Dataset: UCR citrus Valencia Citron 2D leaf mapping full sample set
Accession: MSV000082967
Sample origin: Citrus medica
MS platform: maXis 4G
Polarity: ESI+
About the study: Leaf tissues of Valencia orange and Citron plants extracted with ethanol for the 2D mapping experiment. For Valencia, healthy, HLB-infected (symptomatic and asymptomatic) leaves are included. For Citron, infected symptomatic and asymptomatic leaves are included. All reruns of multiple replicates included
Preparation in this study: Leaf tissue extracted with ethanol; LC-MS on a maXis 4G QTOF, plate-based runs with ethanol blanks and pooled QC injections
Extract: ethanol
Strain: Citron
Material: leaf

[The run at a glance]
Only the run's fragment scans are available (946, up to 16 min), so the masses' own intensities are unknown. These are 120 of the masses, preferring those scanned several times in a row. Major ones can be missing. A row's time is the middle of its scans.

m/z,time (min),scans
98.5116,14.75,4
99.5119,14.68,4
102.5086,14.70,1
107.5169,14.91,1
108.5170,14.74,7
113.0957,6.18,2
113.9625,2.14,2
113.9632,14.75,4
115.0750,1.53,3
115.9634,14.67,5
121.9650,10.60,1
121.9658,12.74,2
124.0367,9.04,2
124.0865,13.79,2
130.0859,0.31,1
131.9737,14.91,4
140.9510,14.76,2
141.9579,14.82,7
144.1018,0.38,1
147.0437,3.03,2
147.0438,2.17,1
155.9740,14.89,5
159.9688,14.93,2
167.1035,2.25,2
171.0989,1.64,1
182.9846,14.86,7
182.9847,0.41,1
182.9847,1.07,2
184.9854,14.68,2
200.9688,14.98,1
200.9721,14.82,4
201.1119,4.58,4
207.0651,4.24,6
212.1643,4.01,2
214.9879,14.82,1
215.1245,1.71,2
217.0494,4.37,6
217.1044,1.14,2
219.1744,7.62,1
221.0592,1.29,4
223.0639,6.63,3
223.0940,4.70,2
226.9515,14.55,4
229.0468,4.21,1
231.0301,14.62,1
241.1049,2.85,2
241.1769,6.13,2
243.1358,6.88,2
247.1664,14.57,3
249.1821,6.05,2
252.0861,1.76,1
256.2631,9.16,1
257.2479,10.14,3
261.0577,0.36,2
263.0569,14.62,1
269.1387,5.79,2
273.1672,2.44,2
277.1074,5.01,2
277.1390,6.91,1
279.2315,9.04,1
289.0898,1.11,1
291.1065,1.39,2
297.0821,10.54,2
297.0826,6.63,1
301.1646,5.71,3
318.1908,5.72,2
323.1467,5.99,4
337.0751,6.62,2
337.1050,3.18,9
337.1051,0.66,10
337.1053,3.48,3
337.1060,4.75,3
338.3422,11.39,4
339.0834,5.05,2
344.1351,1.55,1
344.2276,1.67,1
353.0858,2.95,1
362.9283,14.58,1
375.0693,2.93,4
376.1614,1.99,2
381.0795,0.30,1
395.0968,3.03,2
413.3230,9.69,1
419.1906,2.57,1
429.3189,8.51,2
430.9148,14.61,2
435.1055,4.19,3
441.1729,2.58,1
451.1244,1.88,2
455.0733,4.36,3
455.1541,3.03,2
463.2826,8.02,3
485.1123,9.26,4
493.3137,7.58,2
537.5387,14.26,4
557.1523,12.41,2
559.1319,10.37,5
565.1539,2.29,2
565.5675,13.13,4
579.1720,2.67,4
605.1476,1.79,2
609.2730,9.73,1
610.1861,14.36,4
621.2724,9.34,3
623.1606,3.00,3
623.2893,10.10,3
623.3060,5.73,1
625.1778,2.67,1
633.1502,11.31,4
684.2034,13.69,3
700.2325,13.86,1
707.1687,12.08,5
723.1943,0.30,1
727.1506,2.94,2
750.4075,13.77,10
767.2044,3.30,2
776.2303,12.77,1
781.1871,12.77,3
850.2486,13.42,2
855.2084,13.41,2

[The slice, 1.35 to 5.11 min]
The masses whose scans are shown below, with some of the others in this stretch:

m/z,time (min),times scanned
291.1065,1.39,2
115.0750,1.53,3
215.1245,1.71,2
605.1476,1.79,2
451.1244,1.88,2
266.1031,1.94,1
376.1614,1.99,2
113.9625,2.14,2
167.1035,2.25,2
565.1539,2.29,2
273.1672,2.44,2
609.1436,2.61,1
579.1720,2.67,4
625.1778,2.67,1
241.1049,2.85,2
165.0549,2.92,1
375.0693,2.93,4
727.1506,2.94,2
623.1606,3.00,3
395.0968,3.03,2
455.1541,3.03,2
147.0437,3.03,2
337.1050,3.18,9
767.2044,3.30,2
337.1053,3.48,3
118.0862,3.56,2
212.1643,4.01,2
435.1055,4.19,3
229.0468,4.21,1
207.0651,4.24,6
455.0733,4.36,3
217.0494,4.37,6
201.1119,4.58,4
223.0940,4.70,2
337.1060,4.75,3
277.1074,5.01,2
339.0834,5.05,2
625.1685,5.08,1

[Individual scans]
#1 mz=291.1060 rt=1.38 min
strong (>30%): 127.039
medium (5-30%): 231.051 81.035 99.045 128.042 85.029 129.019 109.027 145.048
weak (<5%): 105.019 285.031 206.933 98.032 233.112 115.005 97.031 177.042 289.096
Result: The ion is C12H19O8+. Likely class: Organooxygen compounds.
Annotated peaks:
  m/z 85.029 C4H5O2+
  m/z 105.019 C3H5O4+
  m/z 109.027 C6H5O2+
  m/z 127.039 C6H7O3+
  m/z 129.019 C5H5O4+
  m/z 145.048 C6H9O4+
  m/z 231.051 C9H11O7+ (C3H8O lost)
Chance of each structure for C12H20O9 [M+H-H2O]+:
  CC(C)OC1OC(COC(=O)CC(=O)O)C(O)C(O)C1O (in silico): 0.18
  something else: 0.82

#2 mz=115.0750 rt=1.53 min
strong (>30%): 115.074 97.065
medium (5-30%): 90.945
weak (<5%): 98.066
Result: Ion C6H11O2+, likely [M+H]+ of C6H10O2; structure open.
Annotated peaks:
  m/z 97.065 C6H9O+ (H2O lost)
  m/z 115.074 C6H11O2+ (precursor)
Chance of each structure for C6H10O2 [M+H]+:
  Hexane-2,5-dione, CC(=O)CCC(C)=O: 0.18
  5-Hexanolide, CC1CCCC(=O)O1: 0.04
  Gamma-Caprolactone, CCC1CCC(=O)O1: 0.03
  something else: 0.75

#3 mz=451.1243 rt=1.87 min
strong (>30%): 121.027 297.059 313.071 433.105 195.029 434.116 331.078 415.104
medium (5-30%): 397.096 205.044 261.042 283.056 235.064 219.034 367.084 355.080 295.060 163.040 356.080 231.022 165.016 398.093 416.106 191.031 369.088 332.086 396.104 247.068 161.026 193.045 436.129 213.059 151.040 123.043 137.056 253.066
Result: Ion C21H23O11+, likely [M+H]+ of C21H22O11; structure open.
Annotated peaks:
  m/z 121.027 C7H5O2+
  m/z 123.043 C7H7O2+
  m/z 151.040 C8H7O3+
  m/z 163.040 C9H7O3+
  m/z 195.029 C9H7O5+
  m/z 213.059 C6H13O8+
  m/z 297.059 C13H13O8+
  m/z 313.071 C17H13O6+
  m/z 331.078 C17H15O7+
  m/z 355.080 C19H15O7+
  m/z 415.104 C21H19O9+ (2 H2O lost)
Chance of each structure for C21H22O11 [M+H]+:
  6C-glucosyl-2-hydroxynaringenin, O=C(CC(=O)c1c(O)cc(O)c(C2OC(CO)C(O)C(O)C2O)c1O)c1ccc(O)cc1: 0.41
  O=C1CC(O)(c2ccc(O)cc2)Oc2c1c(O)cc(O)c2C1OC(CO)C(O)C(O)C1O: 0.08
  something else: 0.51

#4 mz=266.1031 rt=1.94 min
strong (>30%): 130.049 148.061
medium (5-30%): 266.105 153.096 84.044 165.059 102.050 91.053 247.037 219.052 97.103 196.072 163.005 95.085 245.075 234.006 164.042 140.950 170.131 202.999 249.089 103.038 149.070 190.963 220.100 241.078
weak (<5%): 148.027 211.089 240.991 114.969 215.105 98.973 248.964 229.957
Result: Ion C13H16NO5+, likely [M+H]+ of C13H15NO5; structure open. Likely class: Carboxylic acids and derivatives.
Annotated peaks:
  m/z 84.044 C4H6NO+
  m/z 95.085 C7H11+
  m/z 103.038 C4H7O3+
  m/z 130.049 C5H8NO3+
  m/z 148.061 C5H10NO4+
Chance of each structure for C13H15NO5 [M+H]+:
  N-Phenylacetylglutamic acid, O=C(O)CCC(NC(=O)Cc1ccccc1)C(=O)O: 0.44
  something else: 0.56

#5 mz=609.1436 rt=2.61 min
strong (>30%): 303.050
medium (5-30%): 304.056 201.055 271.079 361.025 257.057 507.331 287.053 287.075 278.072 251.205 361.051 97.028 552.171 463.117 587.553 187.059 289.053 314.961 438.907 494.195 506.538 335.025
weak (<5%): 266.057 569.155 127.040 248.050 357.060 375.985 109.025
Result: The ion is C27H29O16+.
Annotated peaks:
  m/z 97.028 C5H5O2+
  m/z 127.040 C6H7O3+
  m/z 187.059 C8H11O5+
  m/z 201.055 C12H9O3+
  m/z 271.079 C12H15O7+
  m/z 287.053 C15H11O6+
  m/z 287.075 C12H15O8+
  m/z 289.053 C11H13O9+
  m/z 303.050 C15H11O7+
  m/z 335.025 C11H11O12+
  m/z 357.060 C18H13O8+
  m/z 361.025 C9H13O15+

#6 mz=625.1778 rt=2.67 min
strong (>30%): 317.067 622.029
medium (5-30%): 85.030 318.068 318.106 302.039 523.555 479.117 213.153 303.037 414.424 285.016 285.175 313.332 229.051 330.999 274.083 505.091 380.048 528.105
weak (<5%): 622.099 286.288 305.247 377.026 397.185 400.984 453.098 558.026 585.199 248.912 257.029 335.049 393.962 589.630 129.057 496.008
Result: The ion is C28H33O16+. Likely class: Flavonoids.
Annotated peaks:
  m/z 229.051 C13H9O4+
  m/z 257.029 C10H9O8+
  m/z 317.067 C16H13O7+
  m/z 397.185 C20H29O8+
  m/z 453.098 C20H21O12+
  m/z 479.117 C22H23O12+

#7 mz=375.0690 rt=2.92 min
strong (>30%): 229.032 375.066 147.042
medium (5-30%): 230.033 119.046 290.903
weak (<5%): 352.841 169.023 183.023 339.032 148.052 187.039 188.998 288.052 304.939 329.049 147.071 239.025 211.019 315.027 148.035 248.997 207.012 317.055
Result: Ion C16H16NaO9+, likely [M+Na]+ of C16H16O9; structure open.
Annotated peaks:
  m/z 119.046 C6H8NaO+
  m/z 147.042 C7H8NaO2+
  m/z 375.066 C16H16NaO9+ (precursor)
Chance of each structure for C16H16O9 [M+Na]+:
  COC(=O)C(CC(=O)O)C(OC(=O)C=Cc1ccc(O)cc1)C(=O)O (in silico): 0.10
  COC(=O)CC(C(=O)O)C(OC(=O)C=Cc1ccc(O)cc1)C(=O)O: 0.09
  something else: 0.81

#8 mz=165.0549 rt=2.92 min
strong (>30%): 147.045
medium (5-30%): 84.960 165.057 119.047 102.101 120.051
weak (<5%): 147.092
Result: The ion is C9H9O3+.
Annotated peaks:
  m/z 147.045 C9H7O2+ (H2O lost)

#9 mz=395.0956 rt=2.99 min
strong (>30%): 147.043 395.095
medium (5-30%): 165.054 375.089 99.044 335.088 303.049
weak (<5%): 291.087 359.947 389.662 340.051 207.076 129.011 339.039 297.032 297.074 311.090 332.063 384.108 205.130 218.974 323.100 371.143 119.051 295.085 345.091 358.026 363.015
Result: Ion C18H19O10+, likely [M+H-H2O]+ of C18H20O11; structure open. This scan alone may not settle the call.
Annotated peaks:
  m/z 99.044 C5H7O2+
  m/z 147.043 C9H7O2+
  m/z 165.054 C9H9O3+
  m/z 291.087 C15H15O6+
  m/z 303.049 C15H11O7+ (C3H8O3 lost)
  m/z 395.095 C18H19O10+ (precursor)

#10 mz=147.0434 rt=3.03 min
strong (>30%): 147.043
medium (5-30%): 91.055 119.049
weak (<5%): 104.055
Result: The ion is C9H7O2+. May be an in-source fragment.
Annotated peaks:
  m/z 91.055 C7H7+ (C2O2 lost)
  m/z 119.049 C8H7O+ (CO lost)
  m/z 147.043 C9H7O2+ (precursor)

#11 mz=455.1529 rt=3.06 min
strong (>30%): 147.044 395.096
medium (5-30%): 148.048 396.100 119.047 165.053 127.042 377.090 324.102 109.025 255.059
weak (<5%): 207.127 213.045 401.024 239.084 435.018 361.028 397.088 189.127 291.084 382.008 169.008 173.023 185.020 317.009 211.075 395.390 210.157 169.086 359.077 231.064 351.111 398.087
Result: Best ion formula, uncertain: C21H27O11+. This scan alone may not settle the call.
Annotated peaks:
  m/z 147.044 C9H7O2+
  m/z 239.084 C19H11+
  m/z 395.096 C18H19O10+ (C3H8O lost)

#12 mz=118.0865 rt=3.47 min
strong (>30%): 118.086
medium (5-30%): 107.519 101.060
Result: The ion is C5H12NO2+. This scan alone may not settle the call.

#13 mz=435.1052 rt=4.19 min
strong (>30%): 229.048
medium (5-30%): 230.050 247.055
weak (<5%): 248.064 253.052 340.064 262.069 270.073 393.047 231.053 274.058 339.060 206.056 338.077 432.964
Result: The ion is C22H20NaO8+.

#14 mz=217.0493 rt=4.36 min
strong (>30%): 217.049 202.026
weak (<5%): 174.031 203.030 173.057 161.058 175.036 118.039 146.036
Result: Neutral formula C12H8O4 ([M+H]+); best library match Bergapten, SMILES COc1c2ccoc2cc2oc(=O)ccc12. Belongs to Phenylpropanoids and polyketides / Coumarins and derivatives.
Annotated peaks:
  m/z 161.058 C10H9O2+ (C2O2 lost)
  m/z 217.049 C12H9O4+ (precursor)

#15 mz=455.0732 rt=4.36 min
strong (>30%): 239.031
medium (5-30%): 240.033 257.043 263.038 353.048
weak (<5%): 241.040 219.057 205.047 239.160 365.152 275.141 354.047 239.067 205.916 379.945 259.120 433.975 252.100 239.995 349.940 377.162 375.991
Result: Appears at about the same time as scan 14, and together they fit one molecule, C12H8O4, as [M+H]+ there and [2M+Na]+ here. The ion is then C24H16NaO8+.

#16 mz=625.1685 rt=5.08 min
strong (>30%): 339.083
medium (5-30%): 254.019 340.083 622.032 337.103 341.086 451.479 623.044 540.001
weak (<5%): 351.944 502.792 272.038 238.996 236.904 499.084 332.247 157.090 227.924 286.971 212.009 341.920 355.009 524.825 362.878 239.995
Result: Best ion formula, uncertain: C33H30NaO11+.
Chance of each structure for C33H30O11 [M+Na]+:
  COc1c2c(c(OCC3OC3(C)C)c3occc13)OC1(C=C2)OC(COc2c3ccoc3cc3oc(=O)ccc23)C(C)(C)O1: 0.12
  C=C(C)C(COc1c2occc2c(OC)c2ccc(=O)oc12)OC(C)(C)C(O)COc1c2ccoc2cc2oc(=O)ccc12: 0.07
  COc1c2ccoc2c(OCC2OC3(C=Cc4cc5ccoc5c(OCC5OC5(C)C)c4O3)OC2(C)C)c2oc(=O)ccc12 (in silico): 0.03
  something else: 0.78

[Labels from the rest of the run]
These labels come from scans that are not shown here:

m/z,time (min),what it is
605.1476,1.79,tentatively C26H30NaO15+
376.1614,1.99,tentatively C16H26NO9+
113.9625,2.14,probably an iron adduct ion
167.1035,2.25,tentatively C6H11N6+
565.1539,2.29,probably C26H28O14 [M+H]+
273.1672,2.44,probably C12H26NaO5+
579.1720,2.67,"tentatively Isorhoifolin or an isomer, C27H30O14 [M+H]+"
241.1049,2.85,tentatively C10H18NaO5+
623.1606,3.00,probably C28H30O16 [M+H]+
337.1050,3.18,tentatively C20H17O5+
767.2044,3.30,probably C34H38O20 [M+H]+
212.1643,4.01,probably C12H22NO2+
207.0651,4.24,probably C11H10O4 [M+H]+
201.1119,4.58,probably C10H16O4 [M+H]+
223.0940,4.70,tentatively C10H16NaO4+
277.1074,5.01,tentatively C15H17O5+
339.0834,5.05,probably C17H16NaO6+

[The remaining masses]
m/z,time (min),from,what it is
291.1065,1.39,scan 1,C12H19O8+
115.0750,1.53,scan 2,probably C6H10O2 [M+H]+
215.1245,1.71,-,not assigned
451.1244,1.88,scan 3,probably C21H22O11 [M+H]+
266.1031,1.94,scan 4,probably C13H15NO5 [M+H]+
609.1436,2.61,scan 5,C27H29O16+
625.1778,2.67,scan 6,C28H33O16+
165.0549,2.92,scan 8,C9H9O3+
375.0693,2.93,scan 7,probably C16H16O9 [M+Na]+
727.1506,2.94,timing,probably [2M+Na]+ of the molecule that gives 375.0693 (C16H16O9)
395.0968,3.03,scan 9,probably C18H20O11 [M+H-H2O]+
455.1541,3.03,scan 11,tentatively C21H27O11+
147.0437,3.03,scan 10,C9H7O2+
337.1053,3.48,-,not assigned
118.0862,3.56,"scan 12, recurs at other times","probably C5H12NO2+ (perhaps background, or a peak's tail)"
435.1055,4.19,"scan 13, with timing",probably [2M+Na]+ of the molecule that gives 207.0651 (C11H10O4)
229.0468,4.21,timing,probably [M+Na]+ of the molecule that gives 207.0651 (C11H10O4)
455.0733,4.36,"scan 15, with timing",probably [2M+Na]+ of the molecule that gives 217.0494 (putatively Bergapten)
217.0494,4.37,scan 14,"putatively Bergapten, C12H8O4 [M+H]+"
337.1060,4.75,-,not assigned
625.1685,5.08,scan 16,tentatively C33H30NaO11+

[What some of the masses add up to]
- At 2.93 min, 2 masses probably come from one molecule, C16H16O9: 375.0693 [M+Na]+ and 727.1506 [2M+Na]+.
- At 4.24 min, 3 masses probably come from one molecule, C11H10O4: 207.0651 [M+H]+, 229.0468 [M+Na]+ and 435.1055 [2M+Na]+.
- At 4.37 min, 2 masses probably come from one molecule, putatively Bergapten (C12H8O4): 217.0494 [M+H]+ and 455.0733 [2M+Na]+.